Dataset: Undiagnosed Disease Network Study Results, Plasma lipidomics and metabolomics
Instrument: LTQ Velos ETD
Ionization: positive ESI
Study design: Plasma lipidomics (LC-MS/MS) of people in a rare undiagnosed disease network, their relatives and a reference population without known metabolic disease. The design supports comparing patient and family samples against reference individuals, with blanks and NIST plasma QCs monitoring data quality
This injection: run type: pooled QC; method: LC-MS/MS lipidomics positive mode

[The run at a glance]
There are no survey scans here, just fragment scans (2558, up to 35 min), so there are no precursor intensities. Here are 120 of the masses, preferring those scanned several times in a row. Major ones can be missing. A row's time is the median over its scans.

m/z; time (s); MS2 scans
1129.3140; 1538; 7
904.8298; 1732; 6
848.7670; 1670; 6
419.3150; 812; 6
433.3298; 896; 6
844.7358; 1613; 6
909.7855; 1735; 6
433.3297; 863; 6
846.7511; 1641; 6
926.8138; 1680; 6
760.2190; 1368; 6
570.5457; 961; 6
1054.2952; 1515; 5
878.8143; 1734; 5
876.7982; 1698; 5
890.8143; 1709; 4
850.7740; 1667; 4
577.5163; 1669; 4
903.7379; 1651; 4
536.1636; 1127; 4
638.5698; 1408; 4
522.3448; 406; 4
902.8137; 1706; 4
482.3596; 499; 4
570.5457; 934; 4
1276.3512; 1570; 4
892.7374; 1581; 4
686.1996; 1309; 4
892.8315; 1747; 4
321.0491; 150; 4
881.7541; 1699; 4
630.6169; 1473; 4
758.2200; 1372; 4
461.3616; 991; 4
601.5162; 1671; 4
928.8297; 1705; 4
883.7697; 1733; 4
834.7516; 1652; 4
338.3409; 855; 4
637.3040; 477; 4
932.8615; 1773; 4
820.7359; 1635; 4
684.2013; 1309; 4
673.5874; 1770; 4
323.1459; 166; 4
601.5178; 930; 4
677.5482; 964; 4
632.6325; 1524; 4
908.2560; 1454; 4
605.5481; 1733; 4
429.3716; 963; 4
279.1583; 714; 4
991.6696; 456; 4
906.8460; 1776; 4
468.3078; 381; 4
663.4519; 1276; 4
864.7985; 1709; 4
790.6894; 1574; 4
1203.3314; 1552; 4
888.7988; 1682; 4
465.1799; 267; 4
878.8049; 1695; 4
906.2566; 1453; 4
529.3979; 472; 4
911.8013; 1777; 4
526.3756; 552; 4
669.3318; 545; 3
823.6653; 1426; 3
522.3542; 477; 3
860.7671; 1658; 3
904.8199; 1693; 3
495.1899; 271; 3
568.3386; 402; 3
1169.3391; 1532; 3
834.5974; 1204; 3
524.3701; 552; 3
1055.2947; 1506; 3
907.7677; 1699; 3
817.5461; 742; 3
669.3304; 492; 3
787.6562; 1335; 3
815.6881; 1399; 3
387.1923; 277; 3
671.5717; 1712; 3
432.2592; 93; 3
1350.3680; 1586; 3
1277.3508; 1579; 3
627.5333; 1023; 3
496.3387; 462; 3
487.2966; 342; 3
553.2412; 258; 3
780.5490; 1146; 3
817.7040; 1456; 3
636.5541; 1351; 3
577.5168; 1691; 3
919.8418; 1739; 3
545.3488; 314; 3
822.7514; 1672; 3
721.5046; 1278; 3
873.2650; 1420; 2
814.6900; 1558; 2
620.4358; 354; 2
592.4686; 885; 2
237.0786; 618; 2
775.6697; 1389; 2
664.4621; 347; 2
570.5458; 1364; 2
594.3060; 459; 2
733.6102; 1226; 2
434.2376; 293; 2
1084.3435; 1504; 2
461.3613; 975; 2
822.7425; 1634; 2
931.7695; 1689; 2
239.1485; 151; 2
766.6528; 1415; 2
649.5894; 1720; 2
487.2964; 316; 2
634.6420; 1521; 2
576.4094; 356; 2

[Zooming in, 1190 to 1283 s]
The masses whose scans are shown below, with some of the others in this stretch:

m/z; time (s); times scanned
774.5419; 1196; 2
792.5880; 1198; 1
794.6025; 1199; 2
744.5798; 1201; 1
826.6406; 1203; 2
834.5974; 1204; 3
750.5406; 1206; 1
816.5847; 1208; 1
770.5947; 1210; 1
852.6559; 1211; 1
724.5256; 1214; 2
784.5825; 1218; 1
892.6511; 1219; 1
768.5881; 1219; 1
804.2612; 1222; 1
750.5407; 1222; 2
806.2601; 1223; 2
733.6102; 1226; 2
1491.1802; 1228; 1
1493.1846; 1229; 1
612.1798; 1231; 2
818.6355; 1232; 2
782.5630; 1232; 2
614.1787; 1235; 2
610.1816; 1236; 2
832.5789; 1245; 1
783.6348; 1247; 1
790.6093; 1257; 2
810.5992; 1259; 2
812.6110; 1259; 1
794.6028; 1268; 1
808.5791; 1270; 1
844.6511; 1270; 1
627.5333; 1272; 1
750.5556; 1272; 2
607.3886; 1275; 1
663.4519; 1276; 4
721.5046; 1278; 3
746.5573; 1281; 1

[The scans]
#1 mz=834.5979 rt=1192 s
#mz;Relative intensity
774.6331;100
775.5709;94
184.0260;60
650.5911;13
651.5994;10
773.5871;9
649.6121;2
Ion formula probably C48H85NO8P+. A better scan would help confirm this. Much of the strong signal is not assigned to this ion.

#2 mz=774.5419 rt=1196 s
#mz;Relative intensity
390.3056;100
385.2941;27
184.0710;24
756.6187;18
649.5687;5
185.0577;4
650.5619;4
Ion formula probably C45H77NO7P+. A better scan would help confirm this.

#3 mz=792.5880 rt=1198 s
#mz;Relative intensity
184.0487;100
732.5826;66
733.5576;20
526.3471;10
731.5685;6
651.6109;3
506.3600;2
Ion formula probably C46H83NO7P+. Likely class: Glycerophospholipids.
Assigned peaks: 732.5826 C45H81O5P+•

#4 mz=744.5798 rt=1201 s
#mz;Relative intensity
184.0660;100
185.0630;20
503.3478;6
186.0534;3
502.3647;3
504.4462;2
Ion formula probably C42H81NO7P+. What was isolated is the M+2 isotope of that ion.

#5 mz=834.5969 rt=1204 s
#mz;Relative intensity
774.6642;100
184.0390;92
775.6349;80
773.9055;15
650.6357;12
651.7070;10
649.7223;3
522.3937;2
Composition C48H85NO8P+; not identified further. A better scan would help confirm this.

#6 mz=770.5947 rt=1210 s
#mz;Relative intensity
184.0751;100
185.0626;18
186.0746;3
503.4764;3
Tentatively the lipid PC 36:2 (C44H84NO8P, [M+H-H2O]+). What was isolated is the M+2 isotope of that ion.

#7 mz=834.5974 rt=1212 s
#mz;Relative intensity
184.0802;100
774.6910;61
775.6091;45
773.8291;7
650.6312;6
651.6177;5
Ion formula probably C48H85NO8P+. A better scan would help confirm this.

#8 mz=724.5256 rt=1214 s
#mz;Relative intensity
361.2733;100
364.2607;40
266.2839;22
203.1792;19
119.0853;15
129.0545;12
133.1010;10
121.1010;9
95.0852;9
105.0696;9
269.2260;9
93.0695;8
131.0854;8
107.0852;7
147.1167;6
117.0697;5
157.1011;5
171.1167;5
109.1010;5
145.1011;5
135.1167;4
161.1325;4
Composition C41H75NO7P+; not identified further. Likely class: Glycerophospholipids.
Assigned peaks: 93.0695 C7H9+; 95.0852 C7H11+; 105.0696 C8H9+; 107.0852 C8H11+; 109.1010 C8H13+; 117.0697 C9H9+; 119.0853 C9H11+; 121.1010 C9H13+; 129.0545 C6H9O3+; 131.0854 C10H11+; 133.1010 C10H13+; 135.1167 C10H15+; 145.1011 C11H13+; 147.1167 C11H15+; 157.1011 C12H13+; 161.1325 C12H17+; 171.1167 C13H15+; 203.1792 C15H23+; 266.2839 C18H36N+; 269.2260 C20H29+; 361.2733 C23H37O3+; 364.2607 C18H39NO4P+

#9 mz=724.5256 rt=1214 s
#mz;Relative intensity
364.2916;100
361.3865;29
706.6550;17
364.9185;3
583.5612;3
Ion formula probably C41H75NO7P+. A better scan would help confirm this.

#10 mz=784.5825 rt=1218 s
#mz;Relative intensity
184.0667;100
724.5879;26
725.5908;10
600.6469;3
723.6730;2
Ion formula probably C44H83NO8P+. A better scan would help confirm this. Much of the strong signal is not assigned to this ion.

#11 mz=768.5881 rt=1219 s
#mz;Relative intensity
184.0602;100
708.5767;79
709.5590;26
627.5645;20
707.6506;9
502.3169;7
Ion formula probably C44H83NO7P+. A better scan would help confirm this.

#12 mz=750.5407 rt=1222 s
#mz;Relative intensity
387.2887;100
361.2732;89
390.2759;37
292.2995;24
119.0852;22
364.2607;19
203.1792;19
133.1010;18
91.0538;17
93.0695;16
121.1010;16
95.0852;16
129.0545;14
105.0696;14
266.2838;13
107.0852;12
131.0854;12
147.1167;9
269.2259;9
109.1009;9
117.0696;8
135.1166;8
Composition C43H77NO7P+; not identified further. Likely class: Glycerophospholipids.
Assigned peaks: 91.0538 C7H7+; 93.0695 C7H9+; 95.0852 C7H11+; 105.0696 C8H9+; 107.0852 C8H11+; 109.1009 C8H13+; 117.0696 C9H9+; 119.0852 C9H11+; 121.1010 C9H13+; 129.0545 C6H9O3+; 131.0854 C10H11+; 133.1010 C10H13+; 135.1166 C10H15+; 147.1167 C11H15+; 203.1792 C15H23+; 266.2838 C18H36N+; 269.2259 C20H29+; 292.2995 C20H38N+; 361.2732 C23H37O3+; 364.2607 C18H39NO4P+; 387.2887 C25H39O3+; 390.2759 C20H41NO4P+

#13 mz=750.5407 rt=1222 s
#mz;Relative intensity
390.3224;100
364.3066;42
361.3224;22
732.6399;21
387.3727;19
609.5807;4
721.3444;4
Ion formula probably C43H77NO7P+. A better scan would help confirm this.

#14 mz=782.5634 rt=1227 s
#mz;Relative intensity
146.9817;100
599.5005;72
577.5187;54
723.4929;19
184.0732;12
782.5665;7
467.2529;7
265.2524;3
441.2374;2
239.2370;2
Lipid PC 34:1 (C42H82NO8P, [M+Na]+); chains and positions are not fixed.
Assigned peaks: 146.9817 C2H5NaO4P+; 467.2529 C23H41NaO6P+; 577.5187 C37H69O4+; 723.4929 C39H73NaO8P+ (loss of C3H9N); 782.5665 C42H82NNaO8P+ precursor

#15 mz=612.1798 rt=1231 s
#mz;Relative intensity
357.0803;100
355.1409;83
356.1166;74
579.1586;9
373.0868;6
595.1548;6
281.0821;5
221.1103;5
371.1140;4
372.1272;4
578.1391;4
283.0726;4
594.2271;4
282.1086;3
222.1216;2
Reads as siloxane background ion. A better scan would help confirm this.

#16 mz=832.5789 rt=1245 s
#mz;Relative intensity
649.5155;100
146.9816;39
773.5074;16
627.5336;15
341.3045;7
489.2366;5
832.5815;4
Tentatively the lipid PC 38:4 (C46H84NO8P, [M+Na]+).
Assigned peaks: 146.9816 C2H5NaO4P+; 341.3045 C21H41O3+; 489.2366 C25H39NaO6P+; 773.5074 C43H75NaO8P+ (loss of C3H9N); 832.5815 C46H84NNaO8P+ precursor

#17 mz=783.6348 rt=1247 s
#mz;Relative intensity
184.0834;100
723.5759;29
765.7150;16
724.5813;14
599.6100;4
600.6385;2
Likely the lipid SM 40:3;O2 (C45H87N2O6P, [M+H]+). A better scan would help confirm this.
Assigned peaks: 184.0834 C8H12N2O3+•; 599.6100 C42H79O+; 723.5759 C42H80N2O5P+ (loss of C3H8O)

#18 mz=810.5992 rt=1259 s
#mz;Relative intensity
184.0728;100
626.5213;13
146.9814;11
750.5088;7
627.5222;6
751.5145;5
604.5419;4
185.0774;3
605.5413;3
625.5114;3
Likely formula C46H84NO8P ([M+H]+, ion C46H85NO8P+).
Assigned peaks: 184.0728 C5H15NO4P+; 604.5419 C35H75NO4P+

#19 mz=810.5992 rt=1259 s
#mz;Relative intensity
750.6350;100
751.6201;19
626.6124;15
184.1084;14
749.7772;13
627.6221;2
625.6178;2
Ion formula probably C46H85NO8P+. Much of the strong signal is not assigned to this ion.

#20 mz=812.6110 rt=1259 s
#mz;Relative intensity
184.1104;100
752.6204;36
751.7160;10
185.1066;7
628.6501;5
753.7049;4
Ion formula probably C44H88NNaO8P+. A better scan would help confirm this.

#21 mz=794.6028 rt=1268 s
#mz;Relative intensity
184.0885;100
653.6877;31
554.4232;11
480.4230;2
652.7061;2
Ion formula probably C46H85NO7P+. A better scan would help confirm this.

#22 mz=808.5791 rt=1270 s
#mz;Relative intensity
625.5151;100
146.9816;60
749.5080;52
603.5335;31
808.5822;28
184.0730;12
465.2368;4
Composition C44H84NNaO8P+; not identified further. Likely class: Glycerophospholipids.
Assigned peaks: 146.9816 C2H5NaO4P+; 749.5080 C41H75NaO8P+ (loss of C3H9N); 808.5822 C44H84NNaO8P+ precursor

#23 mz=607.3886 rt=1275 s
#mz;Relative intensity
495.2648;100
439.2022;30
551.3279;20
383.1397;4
Likely formula C38H55O4P ([M+H]+, ion C38H56O4P+). Likely class: Organic phosphoric acids and derivatives.
Ranked candidates for C38H55O4P [M+H]+: 0.16 CC(C)(C)c1ccc(OP(=O)(Oc2ccc(C(C)(C)C)cc2C(C)(C)C)Oc2ccc(C(C)(C)C)cc2C(C)(C)C)cc1 (in silico); 0.04 (2-tert-butylphenyl) bis(2,4-ditert-butylphenyl) phosphate, CC(C)(C)c1ccc(OP(=O)(Oc2ccccc2C(C)(C)C)Oc2ccc(C(C)(C)C)cc2C(C)(C)C)c(C(C)(C)C)c1; 0.80 not listed
Assigned peaks: 439.2022 C26H32O4P+; 495.2648 C30H40O4P+; 551.3279 C34H48O4P+ (loss of C4H8)

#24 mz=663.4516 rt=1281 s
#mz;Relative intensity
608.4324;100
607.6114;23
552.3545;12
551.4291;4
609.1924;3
Likely Tris(2,4-di-tert-butylphenyl)phosphate, CC(C)(C)c1ccc(OP(=O)(Oc2ccc(C(C)(C)C)cc2C(C)(C)C)Oc2ccc(C(C)(C)C)cc2C(C)(C)C)c(C(C)(C)C)c1 (C42H63O4P, [M+H]+). A better scan would help confirm this.
Ranked candidates for C42H63O4P [M+H]+: 0.78 Tris(2,4-di-tert-butylphenyl)phosphate, CC(C)(C)c1ccc(OP(=O)(Oc2ccc(C(C)(C)C)cc2C(C)(C)C)Oc2ccc(C(C)(C)C)cc2C(C)(C)C)c(C(C)(C)C)c1; 0.22 not listed
Assigned peaks: 608.4324 C39H61O3P+•

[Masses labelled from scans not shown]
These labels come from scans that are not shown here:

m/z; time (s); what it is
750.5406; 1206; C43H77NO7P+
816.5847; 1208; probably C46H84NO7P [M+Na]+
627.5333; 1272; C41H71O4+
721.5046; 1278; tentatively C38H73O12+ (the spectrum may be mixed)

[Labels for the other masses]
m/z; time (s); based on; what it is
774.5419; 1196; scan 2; tentatively C45H77NO7P+
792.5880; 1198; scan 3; tentatively C46H83NO7P+
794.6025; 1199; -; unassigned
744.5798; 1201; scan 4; perhaps an isotope peak of C42H81NO7P+
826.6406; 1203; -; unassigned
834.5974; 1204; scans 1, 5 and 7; tentatively C48H85NO8P+ (the spectrum may be mixed)
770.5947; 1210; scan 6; perhaps an isotope peak of C44H83NO7P+
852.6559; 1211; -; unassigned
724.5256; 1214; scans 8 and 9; C41H75NO7P+
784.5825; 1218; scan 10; tentatively C44H83NO8P+ (the spectrum may be mixed)
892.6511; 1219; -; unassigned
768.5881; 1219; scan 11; tentatively C44H83NO7P+
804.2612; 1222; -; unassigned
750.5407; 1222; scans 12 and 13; C43H77NO7P+
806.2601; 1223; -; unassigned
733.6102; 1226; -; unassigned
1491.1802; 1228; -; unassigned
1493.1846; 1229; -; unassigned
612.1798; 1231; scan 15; probably a siloxane background ion
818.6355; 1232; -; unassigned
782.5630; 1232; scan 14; PC 34:1, C42H82NO8P [M+Na]+
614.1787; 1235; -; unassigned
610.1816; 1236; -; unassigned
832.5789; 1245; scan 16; tentatively PC 38:4, C46H84NO8P [M+Na]+
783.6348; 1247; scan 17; likely SM 40:3;O2, C45H87N2O6P [M+H]+
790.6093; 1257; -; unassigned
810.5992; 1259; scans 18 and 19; probably C46H84NO8P [M+H]+
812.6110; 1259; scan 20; tentatively C44H88NNaO8P+
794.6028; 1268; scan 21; tentatively C46H85NO7P+
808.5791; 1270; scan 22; C44H84NNaO8P+
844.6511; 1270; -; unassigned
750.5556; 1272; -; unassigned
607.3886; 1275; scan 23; probably C38H55O4P [M+H]+
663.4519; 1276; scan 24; likely Tris(2,4-di-tert-butylphenyl)phosphate, C42H63O4P [M+H]+, usually a lab contaminant
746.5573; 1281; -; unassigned